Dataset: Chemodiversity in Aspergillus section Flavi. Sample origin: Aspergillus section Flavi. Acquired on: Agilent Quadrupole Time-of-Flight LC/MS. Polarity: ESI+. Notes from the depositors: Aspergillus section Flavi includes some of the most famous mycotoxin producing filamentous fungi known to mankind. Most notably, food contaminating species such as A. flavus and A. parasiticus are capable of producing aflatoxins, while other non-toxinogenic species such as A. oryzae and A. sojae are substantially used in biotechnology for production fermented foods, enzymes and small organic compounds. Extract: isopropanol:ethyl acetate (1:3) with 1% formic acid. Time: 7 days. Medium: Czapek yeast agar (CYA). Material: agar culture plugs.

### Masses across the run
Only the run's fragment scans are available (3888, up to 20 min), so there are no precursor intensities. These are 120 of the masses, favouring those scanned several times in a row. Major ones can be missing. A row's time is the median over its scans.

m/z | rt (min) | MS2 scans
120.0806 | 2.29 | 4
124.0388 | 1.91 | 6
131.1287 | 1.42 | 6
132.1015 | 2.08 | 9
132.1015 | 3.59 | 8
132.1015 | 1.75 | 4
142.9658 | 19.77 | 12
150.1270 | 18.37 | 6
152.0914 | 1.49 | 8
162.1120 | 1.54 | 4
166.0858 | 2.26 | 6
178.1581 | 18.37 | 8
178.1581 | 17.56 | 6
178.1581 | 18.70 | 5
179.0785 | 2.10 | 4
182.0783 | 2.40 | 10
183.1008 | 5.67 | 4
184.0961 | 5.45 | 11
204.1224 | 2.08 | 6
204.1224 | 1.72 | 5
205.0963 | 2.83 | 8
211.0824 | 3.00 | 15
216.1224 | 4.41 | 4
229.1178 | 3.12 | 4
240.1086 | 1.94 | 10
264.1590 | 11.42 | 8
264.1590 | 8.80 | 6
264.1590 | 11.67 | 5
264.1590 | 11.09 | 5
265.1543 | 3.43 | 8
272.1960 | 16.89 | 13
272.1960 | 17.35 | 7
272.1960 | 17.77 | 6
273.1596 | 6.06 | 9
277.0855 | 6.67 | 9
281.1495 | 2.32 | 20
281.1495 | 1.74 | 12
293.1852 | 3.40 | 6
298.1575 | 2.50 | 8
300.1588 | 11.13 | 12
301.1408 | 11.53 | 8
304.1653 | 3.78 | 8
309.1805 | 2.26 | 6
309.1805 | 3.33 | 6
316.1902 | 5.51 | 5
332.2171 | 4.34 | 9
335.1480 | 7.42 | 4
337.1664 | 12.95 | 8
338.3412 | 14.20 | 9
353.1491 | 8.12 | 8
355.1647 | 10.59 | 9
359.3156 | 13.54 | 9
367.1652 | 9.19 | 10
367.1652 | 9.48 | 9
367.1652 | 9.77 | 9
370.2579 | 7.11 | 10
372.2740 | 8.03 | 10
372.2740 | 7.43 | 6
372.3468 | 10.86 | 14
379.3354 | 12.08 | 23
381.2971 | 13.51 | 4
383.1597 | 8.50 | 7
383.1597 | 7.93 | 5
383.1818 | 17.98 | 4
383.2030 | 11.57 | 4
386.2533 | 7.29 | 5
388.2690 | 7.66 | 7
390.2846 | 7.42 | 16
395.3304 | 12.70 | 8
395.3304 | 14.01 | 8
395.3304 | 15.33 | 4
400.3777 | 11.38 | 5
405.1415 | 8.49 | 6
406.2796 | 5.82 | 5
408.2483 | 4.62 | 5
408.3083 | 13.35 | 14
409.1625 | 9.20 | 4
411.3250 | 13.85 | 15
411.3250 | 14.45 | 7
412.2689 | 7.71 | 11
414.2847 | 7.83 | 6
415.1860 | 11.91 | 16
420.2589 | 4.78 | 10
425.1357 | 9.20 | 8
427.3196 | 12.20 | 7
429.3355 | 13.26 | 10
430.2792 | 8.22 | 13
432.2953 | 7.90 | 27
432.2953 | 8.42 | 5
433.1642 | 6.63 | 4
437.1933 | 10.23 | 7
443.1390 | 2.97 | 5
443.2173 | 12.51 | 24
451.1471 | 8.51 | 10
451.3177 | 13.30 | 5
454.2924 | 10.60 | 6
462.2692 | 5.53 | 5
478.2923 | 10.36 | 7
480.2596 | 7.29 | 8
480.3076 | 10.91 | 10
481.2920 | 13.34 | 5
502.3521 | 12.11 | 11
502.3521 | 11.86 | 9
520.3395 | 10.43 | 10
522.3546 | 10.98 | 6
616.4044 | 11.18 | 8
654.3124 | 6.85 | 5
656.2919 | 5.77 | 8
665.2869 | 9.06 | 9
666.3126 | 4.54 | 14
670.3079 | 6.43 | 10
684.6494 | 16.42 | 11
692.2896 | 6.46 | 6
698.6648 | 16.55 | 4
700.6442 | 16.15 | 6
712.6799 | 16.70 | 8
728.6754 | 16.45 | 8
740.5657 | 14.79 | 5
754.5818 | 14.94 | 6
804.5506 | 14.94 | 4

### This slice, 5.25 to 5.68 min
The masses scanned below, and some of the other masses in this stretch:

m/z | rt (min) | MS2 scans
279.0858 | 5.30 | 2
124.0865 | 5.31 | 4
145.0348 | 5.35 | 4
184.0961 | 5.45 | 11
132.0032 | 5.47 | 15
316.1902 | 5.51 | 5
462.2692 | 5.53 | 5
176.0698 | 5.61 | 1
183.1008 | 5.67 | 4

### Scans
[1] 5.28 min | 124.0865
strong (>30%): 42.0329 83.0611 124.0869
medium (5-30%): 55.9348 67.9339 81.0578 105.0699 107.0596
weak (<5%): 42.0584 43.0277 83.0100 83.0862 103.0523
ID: Ion formula C6H10N3+; adduct and structure open. This scan alone may not settle the call.
Peak assignments:
  42.0329: C2H4N+ (loss of C4H6N2)
  107.0596: C6H7N2+ (loss of NH3)
  124.0869: C6H10N3+ (precursor)

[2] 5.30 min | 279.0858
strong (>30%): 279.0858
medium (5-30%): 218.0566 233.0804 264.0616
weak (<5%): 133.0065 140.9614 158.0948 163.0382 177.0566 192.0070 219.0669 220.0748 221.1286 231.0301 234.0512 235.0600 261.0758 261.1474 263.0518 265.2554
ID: Likely formula C14H14O6 ([M+H]+, ion C14H15O6+). Likely class: Benzopyrans.
Peak assignments:
  163.0382: C9H7O3+
  218.0566: C12H10O4+•
  233.0804: C13H13O4+ (loss of CH2O2)
  235.0600: C12H11O5+ (loss of C2H4O)
  264.0616: C13H12O6+•
  279.0858: C14H15O6+ (precursor)

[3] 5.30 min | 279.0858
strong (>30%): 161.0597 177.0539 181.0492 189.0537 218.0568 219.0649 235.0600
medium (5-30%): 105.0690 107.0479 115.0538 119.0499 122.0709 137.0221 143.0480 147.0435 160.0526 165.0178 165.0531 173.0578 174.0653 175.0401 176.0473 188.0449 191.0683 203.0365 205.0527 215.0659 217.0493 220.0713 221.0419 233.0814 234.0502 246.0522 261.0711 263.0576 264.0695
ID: Likely formula C14H14O6 ([M+H]+, ion C14H15O6+). Likely class: Benzopyrans.
Peak assignments:
  105.0690: C8H9+
  107.0479: C7H7O+
  115.0538: C9H7+
  137.0221: C7H5O3+
  143.0480: C10H7O+
  147.0435: C9H7O2+
  161.0597: C10H9O2+
  165.0178: C8H5O4+
  176.0473: C10H8O3+•
  177.0539: C10H9O3+
  181.0492: C9H9O4+ (loss of C5H6O2)
  189.0537: C11H9O3+ (loss of C3H6O3)
  217.0493: C12H9O4+ (loss of C2H6O2)
  218.0568: C12H10O4+•
  219.0649: C12H11O4+ (loss of C2H4O2)
  235.0600: C12H11O5+ (loss of C2H4O)
  246.0522: C13H10O5+•

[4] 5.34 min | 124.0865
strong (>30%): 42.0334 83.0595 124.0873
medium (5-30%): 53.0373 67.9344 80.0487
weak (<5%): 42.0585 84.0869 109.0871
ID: Ion formula C6H10N3+; adduct and structure open.
Peak assignments:
  42.0334: C2H4N+ (loss of C4H6N2)
  80.0487: C5H6N+ (loss of CH4N2)
  83.0595: C4H7N2+ (loss of C2H3N)
  124.0873: C6H10N3+ (precursor)

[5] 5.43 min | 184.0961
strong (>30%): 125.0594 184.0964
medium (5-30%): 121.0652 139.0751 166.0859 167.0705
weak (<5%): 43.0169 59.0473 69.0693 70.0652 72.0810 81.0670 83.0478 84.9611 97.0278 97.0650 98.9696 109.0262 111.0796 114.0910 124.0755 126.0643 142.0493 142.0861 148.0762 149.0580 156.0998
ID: Likely formula C9H13NO3 ([M+H]+, ion C9H14NO3+).
Peak assignments:
  43.0169: C2H3O+
  69.0693: C5H9+
  97.0278: C5H5O2+ (loss of C4H9NO)
  97.0650: C6H9O+ (loss of C3H5NO2)
  111.0796: C7H11O+ (loss of C2H3NO2)
  114.0910: C6H12NO+ (loss of C3H2O2)
  121.0652: C8H9O+ (loss of CH5NO2)
  124.0755: C7H10NO+ (loss of C2H4O2)
  125.0594: C7H9O2+ (loss of C2H5NO)
  139.0751: C8H11O2+ (loss of CH3NO)
  142.0493: C6H8NO3+ (loss of C3H6)
  142.0861: C7H12NO2+ (loss of C2H2O)
  166.0859: C9H12NO2+ (loss of H2O)
  167.0705: C9H11O3+ (loss of NH3)
  184.0964: C9H14NO3+ (precursor)
Chance of each structure for C9H13NO3 [M+H]+:
  15% 3-Aipta, CC(=O)C1=C(O)C(C(C)C)NC1=O
  85% none of these

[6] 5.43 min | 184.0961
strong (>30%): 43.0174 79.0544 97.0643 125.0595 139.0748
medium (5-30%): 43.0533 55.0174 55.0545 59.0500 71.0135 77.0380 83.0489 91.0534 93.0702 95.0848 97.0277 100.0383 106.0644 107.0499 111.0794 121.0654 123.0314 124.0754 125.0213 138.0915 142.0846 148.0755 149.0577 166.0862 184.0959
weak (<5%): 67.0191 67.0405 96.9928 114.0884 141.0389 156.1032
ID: Likely formula C9H13NO3 ([M+H]+, ion C9H14NO3+).
Peak assignments:
  43.0174: C2H3O+
  43.0533: C3H7+
  55.0174: C3H3O+
  55.0545: C4H7+
  59.0500: C3H7O+
  71.0135: C3H3O2+
  77.0380: C6H5+
  79.0544: C6H7+
  83.0489: C5H7O+
  91.0534: C7H7+ (loss of C2H7NO3)
  93.0702: C7H9+ (loss of C2H5NO3)
  95.0848: C7H11+ (loss of C2H3NO3)
  97.0277: C5H5O2+ (loss of C4H9NO)
  97.0643: C6H9O+ (loss of C3H5NO2)
  100.0383: C4H6NO2+ (loss of C5H8O)
  106.0644: C7H8N+ (loss of C2H6O3)
  111.0794: C7H11O+ (loss of C2H3NO2)
  121.0654: C8H9O+ (loss of CH5NO2)
  124.0754: C7H10NO+ (loss of C2H4O2)
  125.0595: C7H9O2+ (loss of C2H5NO)
  138.0915: C8H12NO+ (loss of CH2O2)
  139.0748: C8H11O2+ (loss of CH3NO)
  148.0755: C9H10NO+ (loss of 2 H2O)
  166.0862: C9H12NO2+ (loss of H2O)
  184.0959: C9H14NO3+ (precursor)
Chance of each structure for C9H13NO3 [M+H]+:
  41% 3-Aipta, CC(=O)C1=C(O)C(C(C)C)NC1=O
  9% chaetoglocin C, CCC1CNC(=O)C(C(C)=O)=C1O
  3% 4-butanoylpiperidine-2,6-dione, CCCC(=O)C1CC(=O)NC(=O)C1
  47% none of these

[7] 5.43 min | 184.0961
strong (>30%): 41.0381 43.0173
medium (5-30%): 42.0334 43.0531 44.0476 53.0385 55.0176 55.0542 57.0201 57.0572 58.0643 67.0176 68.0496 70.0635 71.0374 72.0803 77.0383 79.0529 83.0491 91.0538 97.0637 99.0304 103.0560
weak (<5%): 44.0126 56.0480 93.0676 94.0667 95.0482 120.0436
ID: Likely formula C9H13NO3 ([M+H]+, ion C9H14NO3+).
Peak assignments:
  41.0381: C3H5+
  42.0334: C2H4N+
  43.0173: C2H3O+
  53.0385: C4H5+
  55.0176: C3H3O+
  55.0542: C4H7+
  58.0643: C3H8N+
  67.0176: C4H3O+
  68.0496: C4H6N+
  72.0803: C4H10N+
  77.0383: C6H5+
  83.0491: C5H7O+
  91.0538: C7H7+ (loss of C2H7NO3)
  97.0637: C6H9O+ (loss of C3H5NO2)
Chance of each structure for C9H13NO3 [M+H]+:
  15% 3-Aipta, CC(=O)C1=C(O)C(C(C)C)NC1=O
  13% 5-ethyl-3-(1-hydroxyethylidene)piperidine-2,4-dione, CCC1CNC(=O)C(=C(C)O)C1=O
  72% none of these

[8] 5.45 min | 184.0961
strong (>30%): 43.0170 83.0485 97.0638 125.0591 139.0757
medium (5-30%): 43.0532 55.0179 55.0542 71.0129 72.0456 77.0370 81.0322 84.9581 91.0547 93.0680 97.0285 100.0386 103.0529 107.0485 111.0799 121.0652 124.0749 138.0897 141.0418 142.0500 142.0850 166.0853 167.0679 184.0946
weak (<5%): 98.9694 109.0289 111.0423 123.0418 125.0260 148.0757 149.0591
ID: Likely formula C9H13NO3 ([M+H]+, ion C9H14NO3+).
Peak assignments:
  43.0170: C2H3O+
  43.0532: C3H7+
  55.0179: C3H3O+
  55.0542: C4H7+
  71.0129: C3H3O2+
  83.0485: C5H7O+
  91.0547: C7H7+ (loss of C2H7NO3)
  97.0285: C5H5O2+ (loss of C4H9NO)
  97.0638: C6H9O+ (loss of C3H5NO2)
  100.0386: C4H6NO2+ (loss of C5H8O)
  107.0485: C7H7O+ (loss of C2H7NO2)
  109.0289: C6H5O2+ (loss of C3H9NO)
  111.0799: C7H11O+ (loss of C2H3NO2)
  121.0652: C8H9O+ (loss of CH5NO2)
  124.0749: C7H10NO+ (loss of C2H4O2)
  125.0591: C7H9O2+ (loss of C2H5NO)
  139.0757: C8H11O2+ (loss of CH3NO)
  142.0500: C6H8NO3+ (loss of C3H6)
  142.0850: C7H12NO2+ (loss of C2H2O)
  148.0757: C9H10NO+ (loss of 2 H2O)
  149.0591: C9H9O2+ (loss of H2O + NH3)
  166.0853: C9H12NO2+ (loss of H2O)
  184.0946: C9H14NO3+ (precursor)
Chance of each structure for C9H13NO3 [M+H]+:
  41% 3-Aipta, CC(=O)C1=C(O)C(C(C)C)NC1=O
  9% chaetoglocin C, CCC1CNC(=O)C(C(C)=O)=C1O
  3% 4-butanoylpiperidine-2,6-dione, CCCC(=O)C1CC(=O)NC(=O)C1
  47% none of these

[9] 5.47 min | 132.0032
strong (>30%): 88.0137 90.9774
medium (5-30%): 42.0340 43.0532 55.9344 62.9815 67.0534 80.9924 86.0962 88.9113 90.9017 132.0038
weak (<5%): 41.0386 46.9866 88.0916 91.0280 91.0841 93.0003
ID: Probably not a sample metabolite as such: salt cluster ion, C3H4NO2Na2+. This scan alone may not settle the call.

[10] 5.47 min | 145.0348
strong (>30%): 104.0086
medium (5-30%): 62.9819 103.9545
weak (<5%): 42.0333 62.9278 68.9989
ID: Reads as inorganic or metal-containing ion. This scan alone may not settle the call.

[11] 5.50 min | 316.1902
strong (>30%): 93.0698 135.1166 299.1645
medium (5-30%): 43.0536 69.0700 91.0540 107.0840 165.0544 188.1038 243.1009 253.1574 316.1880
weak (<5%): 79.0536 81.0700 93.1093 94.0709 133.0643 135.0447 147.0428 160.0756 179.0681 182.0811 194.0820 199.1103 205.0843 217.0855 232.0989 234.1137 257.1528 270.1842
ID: Ion formula C19H26NO3+; adduct and structure open.
Peak assignments:
  43.0536: C3H7+
  69.0700: C5H9+
  79.0536: C6H7+
  91.0540: C7H7+
  93.0698: C7H9+
  133.0643: C9H9O+
  135.1166: C10H15+
  160.0756: C10H10NO+
  165.0544: C9H9O3+
  182.0811: C9H12NO3+
  217.0855: C13H13O3+ (loss of C6H13N)
  243.1009: C15H15O3+ (loss of C4H11N)
  253.1574: C18H21O+ (loss of CH5NO2)
  270.1842: C18H24NO+ (loss of CH2O2)
  299.1645: C19H23O3+ (loss of NH3)
  316.1880: C19H26NO3+ (precursor)

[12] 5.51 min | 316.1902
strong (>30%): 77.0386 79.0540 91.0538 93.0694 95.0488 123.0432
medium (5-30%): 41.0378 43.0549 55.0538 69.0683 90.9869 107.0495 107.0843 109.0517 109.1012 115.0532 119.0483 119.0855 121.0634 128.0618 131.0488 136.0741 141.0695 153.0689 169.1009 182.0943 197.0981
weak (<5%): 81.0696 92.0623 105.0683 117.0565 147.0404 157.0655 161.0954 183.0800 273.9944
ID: Ion formula C19H26NO3+; adduct and structure open.
Peak assignments:
  41.0378: C3H5+
  43.0549: C3H7+
  55.0538: C4H7+
  77.0386: C6H5+
  79.0540: C6H7+
  81.0696: C6H9+
  91.0538: C7H7+
  93.0694: C7H9+
  95.0488: C6H7O+
  107.0495: C7H7O+
  107.0843: C8H11+
  109.1012: C8H13+
  115.0532: C9H7+
  119.0483: C8H7O+
  119.0855: C9H11+
  123.0432: C7H7O2+
  131.0488: C9H7O+
  141.0695: C11H9+
  153.0689: C12H9+
  169.1009: C13H13+

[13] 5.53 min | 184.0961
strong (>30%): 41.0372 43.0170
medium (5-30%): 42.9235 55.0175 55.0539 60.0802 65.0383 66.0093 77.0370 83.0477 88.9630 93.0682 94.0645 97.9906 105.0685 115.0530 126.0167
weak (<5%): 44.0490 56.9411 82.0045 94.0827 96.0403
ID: Ion formula C9H14NO3+; adduct and structure open.
Peak assignments:
  43.0170: C2H3O+
  44.0490: C2H6N+
  55.0175: C3H3O+
  55.0539: C4H7+
  60.0802: C3H10N+
  65.0383: C5H5+
  66.0093: C4H2O+•
  94.0645: C6H8N+ (loss of C3H6O3)

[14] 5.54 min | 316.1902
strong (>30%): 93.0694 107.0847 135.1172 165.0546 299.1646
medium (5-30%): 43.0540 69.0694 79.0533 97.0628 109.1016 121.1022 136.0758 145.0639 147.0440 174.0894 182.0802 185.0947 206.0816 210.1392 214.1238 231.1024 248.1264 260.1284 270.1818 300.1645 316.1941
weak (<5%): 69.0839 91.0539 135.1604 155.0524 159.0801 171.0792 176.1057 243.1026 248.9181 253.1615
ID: Likely formula C19H25NO3 ([M+H]+, ion C19H26NO3+).
Peak assignments:
  43.0540: C3H7+
  69.0694: C5H9+
  79.0533: C6H7+
  91.0539: C7H7+
  93.0694: C7H9+
  107.0847: C8H11+
  109.1016: C8H13+
  135.1172: C10H15+
  136.0758: C8H10NO+
  145.0639: C10H9O+
  147.0440: C9H7O2+
  165.0546: C9H9O3+
  176.1057: C11H14NO+
  182.0802: C9H12NO3+
  185.0947: C13H13O+
  210.1392: C16H18+•
  248.1264: C14H18NO3+ (loss of C5H8)
  260.1284: C15H18NO3+ (loss of C4H8)
  299.1646: C19H23O3+ (loss of NH3)
Chance of each structure for C19H25NO3 [M+H]+:
  15% CC1=C(CNC(Cc2ccc(O)cc2)C(=O)O)C(C)(C)CC=C1
  85% none of these

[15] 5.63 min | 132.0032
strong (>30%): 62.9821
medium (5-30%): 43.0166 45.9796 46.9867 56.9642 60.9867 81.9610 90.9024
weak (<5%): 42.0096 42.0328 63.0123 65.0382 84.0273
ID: Reads as inorganic or metal-containing ion.

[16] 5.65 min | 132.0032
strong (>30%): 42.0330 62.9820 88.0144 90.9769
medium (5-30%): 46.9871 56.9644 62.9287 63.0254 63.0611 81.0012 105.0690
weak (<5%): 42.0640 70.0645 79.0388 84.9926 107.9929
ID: Reads as inorganic or metal-containing ion.

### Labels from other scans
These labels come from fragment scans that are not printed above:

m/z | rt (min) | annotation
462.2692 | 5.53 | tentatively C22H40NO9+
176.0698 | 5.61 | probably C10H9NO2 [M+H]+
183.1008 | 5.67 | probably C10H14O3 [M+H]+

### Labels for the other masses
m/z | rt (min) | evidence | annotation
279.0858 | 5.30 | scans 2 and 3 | probably C14H14O6 [M+H]+
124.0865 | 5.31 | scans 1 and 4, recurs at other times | probably C6H10N3+ (perhaps background, or a peak's tail)
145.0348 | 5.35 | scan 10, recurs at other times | probably an inorganic or metal-containing ion (perhaps background, or a peak's tail)
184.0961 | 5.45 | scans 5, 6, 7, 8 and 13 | probably C9H13NO3 [M+H]+
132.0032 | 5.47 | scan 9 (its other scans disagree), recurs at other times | probably a salt cluster ion (perhaps background, or a peak's tail)
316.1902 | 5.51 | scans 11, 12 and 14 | probably C19H25NO3 [M+H]+